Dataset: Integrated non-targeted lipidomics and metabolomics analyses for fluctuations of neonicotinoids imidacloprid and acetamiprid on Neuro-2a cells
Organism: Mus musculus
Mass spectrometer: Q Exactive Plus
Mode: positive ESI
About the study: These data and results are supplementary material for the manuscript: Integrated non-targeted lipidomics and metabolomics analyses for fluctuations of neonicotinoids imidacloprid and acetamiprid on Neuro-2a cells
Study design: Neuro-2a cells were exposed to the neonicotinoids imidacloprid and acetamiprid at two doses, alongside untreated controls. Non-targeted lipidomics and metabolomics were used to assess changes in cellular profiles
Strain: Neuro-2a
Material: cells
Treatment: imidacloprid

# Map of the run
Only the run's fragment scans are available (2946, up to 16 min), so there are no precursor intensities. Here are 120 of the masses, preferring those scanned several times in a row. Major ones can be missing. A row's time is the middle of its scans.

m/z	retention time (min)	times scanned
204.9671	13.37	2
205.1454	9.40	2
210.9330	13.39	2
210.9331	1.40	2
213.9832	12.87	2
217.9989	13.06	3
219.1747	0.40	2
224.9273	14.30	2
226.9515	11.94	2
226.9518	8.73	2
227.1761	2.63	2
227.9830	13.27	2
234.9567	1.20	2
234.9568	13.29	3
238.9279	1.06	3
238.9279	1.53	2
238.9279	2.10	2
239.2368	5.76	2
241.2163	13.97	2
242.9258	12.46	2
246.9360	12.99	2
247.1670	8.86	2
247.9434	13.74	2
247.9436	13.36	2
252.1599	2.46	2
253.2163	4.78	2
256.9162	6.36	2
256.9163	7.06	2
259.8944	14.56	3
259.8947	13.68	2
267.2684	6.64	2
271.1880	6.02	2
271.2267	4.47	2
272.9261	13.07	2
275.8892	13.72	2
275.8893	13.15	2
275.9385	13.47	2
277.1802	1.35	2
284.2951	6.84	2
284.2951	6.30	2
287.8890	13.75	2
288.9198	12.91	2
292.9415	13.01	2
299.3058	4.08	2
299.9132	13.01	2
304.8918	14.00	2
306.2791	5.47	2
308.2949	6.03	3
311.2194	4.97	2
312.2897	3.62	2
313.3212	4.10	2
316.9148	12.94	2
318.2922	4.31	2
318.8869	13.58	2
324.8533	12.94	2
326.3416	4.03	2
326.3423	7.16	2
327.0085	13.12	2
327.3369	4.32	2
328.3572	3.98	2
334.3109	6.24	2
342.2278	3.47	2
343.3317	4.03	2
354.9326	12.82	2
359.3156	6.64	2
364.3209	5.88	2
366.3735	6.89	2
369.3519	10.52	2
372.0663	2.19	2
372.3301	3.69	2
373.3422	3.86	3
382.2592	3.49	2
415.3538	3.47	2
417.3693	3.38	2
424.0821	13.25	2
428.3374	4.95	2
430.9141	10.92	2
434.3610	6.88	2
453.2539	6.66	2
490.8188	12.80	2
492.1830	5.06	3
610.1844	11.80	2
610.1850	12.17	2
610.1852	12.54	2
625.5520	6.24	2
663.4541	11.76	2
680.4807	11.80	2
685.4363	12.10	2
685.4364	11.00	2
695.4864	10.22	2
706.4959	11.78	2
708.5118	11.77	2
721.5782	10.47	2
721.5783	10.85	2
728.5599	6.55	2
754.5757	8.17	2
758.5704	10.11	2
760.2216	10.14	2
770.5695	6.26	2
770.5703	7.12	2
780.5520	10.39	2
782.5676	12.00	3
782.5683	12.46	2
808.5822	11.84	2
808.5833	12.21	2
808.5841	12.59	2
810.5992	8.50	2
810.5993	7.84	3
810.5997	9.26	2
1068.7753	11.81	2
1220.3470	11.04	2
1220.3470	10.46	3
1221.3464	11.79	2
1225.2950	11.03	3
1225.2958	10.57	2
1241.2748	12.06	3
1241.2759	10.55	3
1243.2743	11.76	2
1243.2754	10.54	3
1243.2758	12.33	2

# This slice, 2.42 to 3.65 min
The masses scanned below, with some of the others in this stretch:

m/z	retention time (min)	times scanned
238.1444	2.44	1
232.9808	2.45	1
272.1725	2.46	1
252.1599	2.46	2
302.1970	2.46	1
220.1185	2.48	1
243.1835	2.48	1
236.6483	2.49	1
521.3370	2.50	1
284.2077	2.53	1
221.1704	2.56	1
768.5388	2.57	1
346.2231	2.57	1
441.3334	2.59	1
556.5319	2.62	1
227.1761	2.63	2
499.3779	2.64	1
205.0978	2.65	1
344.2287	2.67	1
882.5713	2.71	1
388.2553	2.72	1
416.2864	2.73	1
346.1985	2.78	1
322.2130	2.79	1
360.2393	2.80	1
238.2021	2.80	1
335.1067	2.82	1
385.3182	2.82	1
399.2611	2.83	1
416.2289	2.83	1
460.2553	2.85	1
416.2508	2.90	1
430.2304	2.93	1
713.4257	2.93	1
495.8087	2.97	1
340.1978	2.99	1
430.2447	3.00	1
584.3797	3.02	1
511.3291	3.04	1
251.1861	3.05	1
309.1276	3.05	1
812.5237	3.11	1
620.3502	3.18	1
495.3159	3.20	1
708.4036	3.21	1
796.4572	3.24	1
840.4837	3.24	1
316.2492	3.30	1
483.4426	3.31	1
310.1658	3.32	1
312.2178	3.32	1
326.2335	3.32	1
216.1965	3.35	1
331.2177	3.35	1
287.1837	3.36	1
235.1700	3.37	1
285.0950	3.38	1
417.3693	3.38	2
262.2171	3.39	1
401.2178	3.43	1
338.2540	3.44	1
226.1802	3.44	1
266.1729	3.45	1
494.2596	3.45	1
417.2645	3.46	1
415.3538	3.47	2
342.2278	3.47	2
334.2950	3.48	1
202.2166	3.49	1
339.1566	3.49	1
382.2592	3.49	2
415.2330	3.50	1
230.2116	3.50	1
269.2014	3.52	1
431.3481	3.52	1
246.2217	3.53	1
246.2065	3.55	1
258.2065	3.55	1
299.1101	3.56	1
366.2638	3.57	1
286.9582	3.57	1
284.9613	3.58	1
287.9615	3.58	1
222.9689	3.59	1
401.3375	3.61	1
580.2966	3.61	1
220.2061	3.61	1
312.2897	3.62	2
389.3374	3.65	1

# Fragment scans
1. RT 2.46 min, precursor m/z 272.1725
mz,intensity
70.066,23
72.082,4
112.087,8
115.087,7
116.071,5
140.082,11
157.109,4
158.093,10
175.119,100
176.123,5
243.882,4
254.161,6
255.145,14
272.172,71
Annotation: [M+H]+ of C11H21N5O3; a weak lead is Prolylarginine, N=C(N)NCCCC(NC(=O)C1CCCN1)C(=O)O or something close to it. Estimated probability 0.61. Likely class: Carboxylic acids and derivatives.
Assigned peaks:
70.066 C4H8N+
112.087 C5H10N3+
115.087 C5H11N2O+
116.071 C5H10NO2+
140.082 C6H10N3O+
157.109 C6H13N4O+
158.093 C6H12N3O2+
175.119 C6H15N4O2+ (C5H7NO lost)
255.145 C11H19N4O3+ (NH3 lost)
272.172 C11H22N5O3+ (precursor)

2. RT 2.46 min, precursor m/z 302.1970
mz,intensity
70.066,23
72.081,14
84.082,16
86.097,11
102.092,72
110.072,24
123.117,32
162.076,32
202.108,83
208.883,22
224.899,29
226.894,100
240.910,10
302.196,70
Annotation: The ion is C15H28NO5+. A better scan would help confirm this. Estimated probability 0.90.
Assigned peaks:
70.066 C4H8N+
72.081 C4H10N+
84.082 C5H10N+
86.097 C5H12N+
102.092 C5H12NO+
123.117 C9H15+
162.076 C6H12NO4+
202.108 C9H16NO4+
302.196 C15H28NO5+ (precursor)

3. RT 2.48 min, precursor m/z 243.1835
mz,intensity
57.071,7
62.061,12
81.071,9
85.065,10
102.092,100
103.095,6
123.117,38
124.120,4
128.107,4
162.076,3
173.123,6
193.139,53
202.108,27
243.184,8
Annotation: By mass alone: 123.117 C9H15+, 102.092 C5H12NO+, 81.071 C6H9+, 62.061 C2H8NO+, 57.071 C4H9+. No formula scored well. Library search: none.

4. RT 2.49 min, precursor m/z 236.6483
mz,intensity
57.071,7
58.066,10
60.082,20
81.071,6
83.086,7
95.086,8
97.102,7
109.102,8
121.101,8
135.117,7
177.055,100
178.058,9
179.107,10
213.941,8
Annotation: No formula scored well. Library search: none.

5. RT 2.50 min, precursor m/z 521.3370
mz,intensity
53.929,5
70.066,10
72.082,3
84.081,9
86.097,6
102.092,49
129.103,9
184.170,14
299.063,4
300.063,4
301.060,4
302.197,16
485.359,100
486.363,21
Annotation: By mass alone: 129.103 C6H13N2O+, 102.092 C5H12NO+, 86.097 C5H12N+, 84.081 C5H10N+, 70.066 C4H8N+. No formula scored well. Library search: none.

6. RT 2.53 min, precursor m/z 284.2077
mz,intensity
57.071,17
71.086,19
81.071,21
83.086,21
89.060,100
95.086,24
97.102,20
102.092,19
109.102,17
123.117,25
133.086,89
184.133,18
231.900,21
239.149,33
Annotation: Likely formula C12H26O6 ([M+NH4]+, ion C12H30NO6+). Estimated probability 0.79. Likely class: Organooxygen compounds. A better scan would help confirm this.
Assigned peaks:
57.071 C4H9+
71.086 C5H11+
81.071 C6H9+
83.086 C6H11+
89.060 C4H9O2+
95.086 C7H11+
97.102 C7H13+
109.102 C8H13+
123.117 C9H15+
133.086 C6H13O3+
184.133 C10H18NO2+
239.149 C10H23O6+ (C2H7N lost)
Structure candidates for C12H26O6 [M+NH4]+, most likely first:
44% 3,6,9,12,15-Pentaoxaheptadecan-1-ol, CCOCCOCCOCCOCCOCCO
56% none of these

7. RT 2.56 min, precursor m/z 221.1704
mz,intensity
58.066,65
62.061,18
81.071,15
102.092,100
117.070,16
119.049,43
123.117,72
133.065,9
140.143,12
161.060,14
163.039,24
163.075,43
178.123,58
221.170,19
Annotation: By mass alone: 102.092 C5H12NO+, 62.061 C2H8NO+, 58.066 C3H8N+. No formula scored well. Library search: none.

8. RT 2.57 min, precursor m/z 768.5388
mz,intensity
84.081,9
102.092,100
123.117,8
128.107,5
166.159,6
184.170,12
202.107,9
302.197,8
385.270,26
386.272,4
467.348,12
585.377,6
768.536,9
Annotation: By mass alone: 166.159 C11H20N+, 128.107 C7H14NO+, 123.117 C9H15+, 102.092 C5H12NO+, 84.081 C5H10N+. No formula scored well. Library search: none.

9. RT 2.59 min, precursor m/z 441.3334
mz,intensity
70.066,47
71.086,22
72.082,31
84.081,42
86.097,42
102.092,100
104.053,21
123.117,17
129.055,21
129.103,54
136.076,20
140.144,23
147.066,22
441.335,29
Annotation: By mass alone: 140.144 C9H18N+, 136.076 C8H10NO+, 129.103 C6H13N2O+, 129.055 C6H9O3+, 123.117 C9H15+, 102.092 C5H12NO+, 86.097 C5H12N+, 84.081 C5H10N+, 72.082 C4H10N+, 71.086 C5H11+, 70.066 C4H8N+. Tentative formulas, best first: C24H45N2O5+, score 0.33. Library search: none.

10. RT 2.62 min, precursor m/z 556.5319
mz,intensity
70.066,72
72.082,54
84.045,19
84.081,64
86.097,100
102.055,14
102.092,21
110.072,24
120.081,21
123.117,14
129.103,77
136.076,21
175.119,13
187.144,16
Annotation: By mass alone: 129.103 C6H13N2O+, 123.117 C9H15+, 120.081 C8H10N+, 110.072 C5H8N3+, 102.092 C5H12NO+, 102.055 C4H8NO2+, 86.097 C5H12N+, 84.081 C5H10N+, 84.045 C4H6NO+, 72.082 C4H10N+, 70.066 C4H8N+. No formula scored well. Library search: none.

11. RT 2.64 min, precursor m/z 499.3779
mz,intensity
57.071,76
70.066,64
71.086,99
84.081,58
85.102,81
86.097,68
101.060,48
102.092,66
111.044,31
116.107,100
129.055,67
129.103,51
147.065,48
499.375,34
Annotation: By mass alone: 129.103 C6H13N2O+, 129.055 C6H9O3+, 116.107 C6H14NO+, 111.044 C6H7O2+, 102.092 C5H12NO+, 101.060 C5H9O2+, 86.097 C5H12N+, 85.102 C6H13+, 84.081 C5H10N+, 71.086 C5H11+, 70.066 C4H8N+, 57.071 C4H9+. No formula scored well. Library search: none.

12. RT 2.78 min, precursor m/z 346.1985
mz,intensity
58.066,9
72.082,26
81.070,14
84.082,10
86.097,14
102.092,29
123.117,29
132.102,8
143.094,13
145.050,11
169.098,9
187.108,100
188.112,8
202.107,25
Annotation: By mass alone: 169.098 C8H13N2O2+, 132.102 C6H14NO2+, 123.117 C9H15+, 102.092 C5H12NO+, 86.097 C5H12N+, 84.082 C5H10N+, 81.070 C6H9+, 72.082 C4H10N+, 58.066 C3H8N+. No formula scored well. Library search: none.

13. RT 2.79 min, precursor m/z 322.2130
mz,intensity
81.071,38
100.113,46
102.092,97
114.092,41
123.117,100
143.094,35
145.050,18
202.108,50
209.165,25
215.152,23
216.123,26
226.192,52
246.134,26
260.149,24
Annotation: By mass alone: 123.117 C9H15+, 114.092 C6H12NO+, 102.092 C5H12NO+, 100.113 C6H14N+, 81.071 C6H9+. Tentative formulas, best first: C17H28N3O3+, score 0.45. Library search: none.

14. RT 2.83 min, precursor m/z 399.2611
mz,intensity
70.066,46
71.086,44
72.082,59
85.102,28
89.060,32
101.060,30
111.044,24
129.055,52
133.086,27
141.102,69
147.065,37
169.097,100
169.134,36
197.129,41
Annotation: Likely formula C19H34N4O5 ([M+H]+, ion C19H35N4O5+). Estimated probability 0.86. Likely class: Polypeptides. A better scan would help confirm this.
Assigned peaks:
70.066 C4H8N+
71.086 C5H11+
72.082 C4H10N+
85.102 C6H13+
101.060 C5H9O2+
111.044 C6H7O2+
129.055 C6H9O3+
141.102 C7H13N2O+
147.065 C6H11O4+
169.097 C8H13N2O2+
169.134 C9H17N2O+
197.129 C10H17N2O2+
Structure candidates for C19H34N4O5 [M+H]+, most likely first:
8% CC(C)CC(NC(=O)C(NC(=O)C1CCCN1C(=O)C(C)N)C(C)C)C(=O)O (in silico)
4% CCC(C)C(NC(=O)C(NC(=O)C1CCCN1C(=O)C(C)N)C(C)C)C(=O)O (in silico)
88% none of these

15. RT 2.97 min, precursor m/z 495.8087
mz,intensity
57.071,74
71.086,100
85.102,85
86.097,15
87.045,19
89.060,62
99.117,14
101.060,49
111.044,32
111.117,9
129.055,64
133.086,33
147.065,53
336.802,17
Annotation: By mass alone: 133.086 C6H13O3+, 129.055 C6H9O3+, 111.117 C8H15+, 111.044 C6H7O2+, 101.060 C5H9O2+, 99.117 C7H15+, 89.060 C4H9O2+, 87.045 C4H7O2+, 86.097 C5H12N+, 85.102 C6H13+, 71.086 C5H11+. No formula scored well. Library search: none.

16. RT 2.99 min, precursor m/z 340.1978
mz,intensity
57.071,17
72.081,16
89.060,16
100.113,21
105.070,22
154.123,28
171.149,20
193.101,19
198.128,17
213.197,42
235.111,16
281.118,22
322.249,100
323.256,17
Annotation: By mass alone: 154.123 C9H16NO+, 105.070 C8H9+, 100.113 C6H14N+, 89.060 C4H9O2+, 72.081 C4H10N+. No formula scored well. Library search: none.

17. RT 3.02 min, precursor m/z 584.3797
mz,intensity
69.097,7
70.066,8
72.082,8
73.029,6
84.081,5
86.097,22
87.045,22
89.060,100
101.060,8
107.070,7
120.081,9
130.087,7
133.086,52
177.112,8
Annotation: Tentative formulas, best first: C31H54NO9+, score 0.76. Assuming C31H54NO9+: assigned ions: 107.070 C4H11O3+, 101.060 C5H9O2+, 87.045 C4H7O2+, 73.029 C3H5O2+. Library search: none.

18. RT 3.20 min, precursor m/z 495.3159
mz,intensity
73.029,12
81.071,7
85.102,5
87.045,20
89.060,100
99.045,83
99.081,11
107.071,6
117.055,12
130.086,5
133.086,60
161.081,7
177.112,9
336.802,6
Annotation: Tentative formulas, best first: C24H47O10+, score 0.64. Top candidate: [M+H]+ of C24H46O10. Assuming C24H47O10+: fragment formulas: 177.112 C8H17O4+, 161.081 C7H13O4+, 133.086 C6H13O3+, 117.055 C5H9O3+, 107.071 C4H11O3+, 99.081 C6H11O+, 99.045 C5H7O2+, 89.060 C4H9O2+, 87.045 C4H7O2+, 85.102 C6H13+, 81.071 C6H9+, 73.029 C3H5O2+. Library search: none.

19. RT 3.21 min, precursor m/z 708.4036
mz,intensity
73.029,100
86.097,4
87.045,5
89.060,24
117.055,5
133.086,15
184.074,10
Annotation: Tentative composition C30H62NO17+. Estimated probability 0.66.
Assigned peaks:
73.029 C3H5O2+
87.045 C4H7O2+
89.060 C4H9O2+
117.055 C5H9O3+
133.086 C6H13O3+
Structure candidates for C30H58O17 [M+NH4]+, most likely first:
28% O=C(O)CCOCCOCCOCCOCCOCCOCCOCCOCCOCCOCCOCCOCCOCCC(=O)O
6% O=COCCOCCOCCOCCOCCOCCOCCOCCOCCOCCOCCOCCOCCOCCOC=O (in silico)
3% COC(=O)COCCOCCOCCOCCOCCOCCOCCOCCOCCOCCOCCOCCOCC(=O)OC
63% none of these

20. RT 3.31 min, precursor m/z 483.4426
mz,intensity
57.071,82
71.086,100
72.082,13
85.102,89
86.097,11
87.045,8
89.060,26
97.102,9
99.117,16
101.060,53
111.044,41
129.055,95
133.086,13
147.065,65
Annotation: By mass alone: 129.055 C6H9O3+, 111.044 C6H7O2+, 101.060 C5H9O2+, 99.117 C7H15+, 97.102 C7H13+, 89.060 C4H9O2+, 87.045 C4H7O2+, 86.097 C5H12N+, 85.102 C6H13+, 72.082 C4H10N+, 71.086 C5H11+, 57.071 C4H9+. No formula scored well. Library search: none.

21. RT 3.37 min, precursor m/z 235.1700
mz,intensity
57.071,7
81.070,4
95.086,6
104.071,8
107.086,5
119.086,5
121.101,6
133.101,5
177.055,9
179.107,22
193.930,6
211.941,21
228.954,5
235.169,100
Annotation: Tentative composition C15H23O2+. Estimated probability 0.89.
Assigned peaks:
57.071 C4H9+
81.070 C6H9+
95.086 C7H11+
107.086 C8H11+
119.086 C9H11+
121.101 C9H13+
133.101 C10H13+
179.107 C11H15O2+ (C4H8 lost)
235.169 C15H23O2+ (precursor)

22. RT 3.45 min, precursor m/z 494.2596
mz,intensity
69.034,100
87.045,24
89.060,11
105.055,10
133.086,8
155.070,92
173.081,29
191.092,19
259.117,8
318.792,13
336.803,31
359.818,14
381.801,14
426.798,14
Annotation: Likely formula C22H36O11 ([M+NH4]+, ion C22H40NO11+). Estimated probability 0.93. Likely class: Carboxylic acids and derivatives.
Assigned peaks:
69.034 C4H5O+
87.045 C4H7O2+
89.060 C4H9O2+
105.055 C4H9O3+
133.086 C6H13O3+
155.070 C8H11O3+
173.081 C8H13O4+
191.092 C8H15O5+
Structure candidates for C22H36O11 [M+NH4]+, most likely first:
19% CCOC(=O)CC(C)OC(=O)CC(C)OC(=O)CC(C)OC(=O)CC(C)OC(=O)CC(C)O (in silico)
81% none of these

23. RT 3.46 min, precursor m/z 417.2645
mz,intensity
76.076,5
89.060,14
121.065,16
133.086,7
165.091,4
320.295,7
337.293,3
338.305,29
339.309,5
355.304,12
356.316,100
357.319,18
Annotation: By mass alone: 133.086 C6H13O3+, 121.065 C8H9O+, 89.060 C4H9O2+. No formula scored well. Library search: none.

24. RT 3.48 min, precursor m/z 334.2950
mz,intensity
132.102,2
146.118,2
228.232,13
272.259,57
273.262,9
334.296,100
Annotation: The ion is C18H40NO4+. Estimated probability 0.98. Likely class: Organonitrogen compounds.
Assigned peaks:
228.232 C14H30NO+
272.259 C16H34NO2+ (C2H6O2 lost)
334.296 C18H40NO4+ (precursor)

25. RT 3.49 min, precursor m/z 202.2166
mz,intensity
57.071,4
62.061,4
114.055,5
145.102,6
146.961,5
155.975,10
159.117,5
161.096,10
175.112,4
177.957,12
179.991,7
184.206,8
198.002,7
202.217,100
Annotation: Tentative composition C12H28NO+.

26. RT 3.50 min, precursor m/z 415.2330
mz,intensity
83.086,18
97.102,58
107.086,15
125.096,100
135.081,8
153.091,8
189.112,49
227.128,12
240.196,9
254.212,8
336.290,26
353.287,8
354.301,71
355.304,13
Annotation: The ion is C21H35O8+. Estimated probability 0.94.
Assigned peaks:
83.086 C6H11+
97.102 C7H13+
107.086 C8H11+
125.096 C8H13O+
135.081 C9H11O+
153.091 C9H13O2+
189.112 C9H17O4+
227.128 C12H19O4+

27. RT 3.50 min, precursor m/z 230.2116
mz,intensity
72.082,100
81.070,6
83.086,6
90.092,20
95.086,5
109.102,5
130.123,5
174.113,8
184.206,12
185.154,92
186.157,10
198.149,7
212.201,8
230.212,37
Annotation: Likely formula C13H27NO2 ([M+H]+, ion C13H28NO2+). Estimated probability 0.85.
Assigned peaks:
72.082 C4H10N+
81.070 C6H9+
83.086 C6H11+
90.092 C4H12NO+
95.086 C7H11+
109.102 C8H13+
130.123 C7H16NO+
184.206 C12H26N+ (CH2O2 lost)
185.154 C11H21O2+ (C2H7N lost)
212.201 C13H26NO+ (H2O lost)
230.212 C13H28NO2+ (precursor)

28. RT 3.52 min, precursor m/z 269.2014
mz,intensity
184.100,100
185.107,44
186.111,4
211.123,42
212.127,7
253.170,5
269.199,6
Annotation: C18H24N2, seen as [M+H]+. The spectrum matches 6PPD, CC(C)CC(C)Nc1ccc(Nc2ccccc2)cc1 (MSI level 2). Ambiguous: N-(4-Methylpentan-2-yl)-N-phenylbenzene-1,4-diamine (CC(C)CC(C)N(c1ccccc1)c1ccc(N)cc1) fits too.
Assigned peaks:
184.100 C12H12N2+•
185.107 C12H13N2+ (C6H12 lost)
211.123 C14H15N2+ (C4H10 lost)
253.170 C17H21N2+ (CH4 lost)
269.199 C18H25N2+ (precursor)

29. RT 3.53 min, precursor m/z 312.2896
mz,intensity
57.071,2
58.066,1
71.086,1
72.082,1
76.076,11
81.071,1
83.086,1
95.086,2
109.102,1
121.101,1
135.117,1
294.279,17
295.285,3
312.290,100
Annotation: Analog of Lauric isopropanolamide (CCCCCCCCCCCC(=O)NCC(C)O); mass difference +54.0470, +C4H6. 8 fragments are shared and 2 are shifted. Likely C19H37NO2, observed as [M+H]+. The link is tentative.
Assigned peaks:
71.086 C5H11+
76.076 C3H10NO+
81.071 C6H9+
83.086 C6H11+
95.086 C7H11+
109.102 C8H13+
121.101 C9H13+
135.117 C10H15+
294.279 C19H36NO+ (H2O lost)
312.290 C19H38NO2+ (precursor)

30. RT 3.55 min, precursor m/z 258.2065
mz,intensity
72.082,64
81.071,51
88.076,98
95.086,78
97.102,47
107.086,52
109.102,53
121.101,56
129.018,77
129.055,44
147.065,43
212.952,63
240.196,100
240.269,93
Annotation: The ion is C14H28NO3+. Estimated probability 1.00.
Assigned peaks:
81.071 C6H9+
95.086 C7H11+
97.102 C7H13+
107.086 C8H11+
109.102 C8H13+
121.101 C9H13+
129.055 C6H9O3+
240.196 C14H26NO2+ (H2O lost)

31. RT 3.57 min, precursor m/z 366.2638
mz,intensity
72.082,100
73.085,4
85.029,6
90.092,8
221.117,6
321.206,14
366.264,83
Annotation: Tentative composition C21H36NO4+. Estimated probability 0.60.
Assigned peaks:
72.082 C4H10N+
85.029 C4H5O2+
90.092 C4H12NO+
221.117 C13H17O3+
321.206 C19H29O4+ (C2H7N lost)
366.264 C21H36NO4+ (precursor)

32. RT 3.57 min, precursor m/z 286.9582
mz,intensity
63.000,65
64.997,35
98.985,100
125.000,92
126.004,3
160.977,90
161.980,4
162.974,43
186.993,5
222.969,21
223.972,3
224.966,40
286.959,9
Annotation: Tentative composition C6H13Cl3O4P+. What was isolated is the M+2 isotope of that ion. Estimated probability 0.82.

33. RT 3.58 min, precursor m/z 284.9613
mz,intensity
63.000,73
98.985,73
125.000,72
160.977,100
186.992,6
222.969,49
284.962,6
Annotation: Tris(2-chloroethyl) phosphate, C6H12Cl3O4P, [M+H]+, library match (level 2). SMILES ClCCOP(=O)(OCCCl)OCCCl

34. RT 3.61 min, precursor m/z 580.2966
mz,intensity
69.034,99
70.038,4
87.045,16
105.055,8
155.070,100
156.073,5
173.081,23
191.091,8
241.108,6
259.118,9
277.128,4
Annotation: Likely formula C26H42O13 ([M+NH4]+, ion C26H46NO13+). Estimated probability 0.91. Likely class: Carboxylic acids and derivatives.
Assigned peaks:
69.034 C4H5O+
87.045 C4H7O2+
105.055 C4H9O3+
155.070 C8H11O3+
173.081 C8H13O4+
191.091 C8H15O5+
241.108 C12H17O5+
259.118 C12H19O6+
Structure candidates for C26H42O13 [M+NH4]+, most likely first:
21% CCOC(=O)CC(C)OC(=O)CC(C)OC(=O)CC(C)OC(=O)CC(C)OC(=O)CC(C)OC(=O)CC(C)O (in silico)
79% none of these

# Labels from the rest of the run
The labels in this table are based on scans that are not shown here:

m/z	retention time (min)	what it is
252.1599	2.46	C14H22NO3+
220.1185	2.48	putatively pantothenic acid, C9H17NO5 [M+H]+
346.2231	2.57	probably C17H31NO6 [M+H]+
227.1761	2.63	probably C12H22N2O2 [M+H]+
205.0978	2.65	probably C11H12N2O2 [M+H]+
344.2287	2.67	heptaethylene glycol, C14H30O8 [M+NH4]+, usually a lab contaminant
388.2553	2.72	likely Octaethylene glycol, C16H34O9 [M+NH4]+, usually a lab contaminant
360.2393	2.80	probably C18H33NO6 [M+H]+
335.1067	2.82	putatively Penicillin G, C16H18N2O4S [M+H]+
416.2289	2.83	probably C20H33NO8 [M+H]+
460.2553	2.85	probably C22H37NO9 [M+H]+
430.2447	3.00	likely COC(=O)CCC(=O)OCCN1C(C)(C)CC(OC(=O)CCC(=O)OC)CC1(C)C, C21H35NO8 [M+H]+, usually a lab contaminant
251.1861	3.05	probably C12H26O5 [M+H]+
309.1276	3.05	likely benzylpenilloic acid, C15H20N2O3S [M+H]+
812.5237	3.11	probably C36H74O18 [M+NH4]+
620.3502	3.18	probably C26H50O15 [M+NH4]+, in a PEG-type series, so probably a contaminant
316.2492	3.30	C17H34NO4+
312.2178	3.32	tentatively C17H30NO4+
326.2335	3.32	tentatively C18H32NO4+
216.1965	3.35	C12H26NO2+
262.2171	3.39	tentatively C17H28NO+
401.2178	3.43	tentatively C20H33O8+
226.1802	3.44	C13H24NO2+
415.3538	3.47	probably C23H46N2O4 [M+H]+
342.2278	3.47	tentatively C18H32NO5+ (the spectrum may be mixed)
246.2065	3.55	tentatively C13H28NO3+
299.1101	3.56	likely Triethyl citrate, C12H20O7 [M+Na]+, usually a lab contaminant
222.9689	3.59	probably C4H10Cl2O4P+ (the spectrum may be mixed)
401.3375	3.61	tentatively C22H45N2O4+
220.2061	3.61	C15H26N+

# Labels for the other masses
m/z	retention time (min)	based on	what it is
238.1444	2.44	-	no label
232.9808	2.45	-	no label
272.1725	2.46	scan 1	tentatively Prolylarginine or an isomer, C11H21N5O3 [M+H]+
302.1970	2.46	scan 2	probably C15H28NO5+
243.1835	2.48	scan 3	no label
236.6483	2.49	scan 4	no label
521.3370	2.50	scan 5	no label
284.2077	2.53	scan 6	probably C12H26O6 [M+NH4]+, in a PEG-type series, so probably a contaminant
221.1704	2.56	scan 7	no label
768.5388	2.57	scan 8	no label
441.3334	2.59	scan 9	no label
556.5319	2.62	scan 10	no label
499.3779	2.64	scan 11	no label
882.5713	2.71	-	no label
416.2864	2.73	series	likely an ethoxylated polymer, one of a series 44.026 Da apart in neutral mass
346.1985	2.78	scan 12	no label
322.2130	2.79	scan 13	no label
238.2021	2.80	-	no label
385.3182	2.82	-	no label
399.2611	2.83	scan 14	probably C19H34N4O5 [M+H]+
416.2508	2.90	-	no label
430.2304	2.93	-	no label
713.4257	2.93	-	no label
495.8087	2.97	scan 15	no label
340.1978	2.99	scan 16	no label
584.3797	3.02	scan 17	no label
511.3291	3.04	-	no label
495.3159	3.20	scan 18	no label
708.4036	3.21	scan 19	tentatively C30H62NO17+
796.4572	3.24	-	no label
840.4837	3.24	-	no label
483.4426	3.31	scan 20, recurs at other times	no label (perhaps background, or a peak's tail)
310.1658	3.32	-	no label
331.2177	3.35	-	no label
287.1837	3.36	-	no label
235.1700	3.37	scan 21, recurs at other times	tentatively C15H23O2+ (perhaps background, or a peak's tail)
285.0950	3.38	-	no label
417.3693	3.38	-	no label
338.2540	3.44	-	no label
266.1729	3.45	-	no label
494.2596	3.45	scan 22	probably C22H36O11 [M+NH4]+
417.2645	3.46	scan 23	no label
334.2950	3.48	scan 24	C18H40NO4+
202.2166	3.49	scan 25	tentatively C12H28NO+
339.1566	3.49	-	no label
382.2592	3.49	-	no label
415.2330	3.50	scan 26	C21H35O8+
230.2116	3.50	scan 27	probably C13H27NO2 [M+H]+
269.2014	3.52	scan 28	putatively 6PPD or an isomer, C18H24N2 [M+H]+, usually a lab contaminant
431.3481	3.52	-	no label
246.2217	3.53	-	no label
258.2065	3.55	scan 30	C14H28NO3+
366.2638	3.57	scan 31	tentatively C21H36NO4+
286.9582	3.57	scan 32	perhaps an isotope peak of C6H13Cl3O4P+
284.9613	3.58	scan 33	putatively Tris(2-chloroethyl) phosphate, C6H12Cl3O4P [M+H]+, usually a lab contaminant
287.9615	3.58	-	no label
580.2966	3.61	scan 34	probably C26H42O13 [M+NH4]+
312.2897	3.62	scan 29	probably C19H37NO2 [M+H]+
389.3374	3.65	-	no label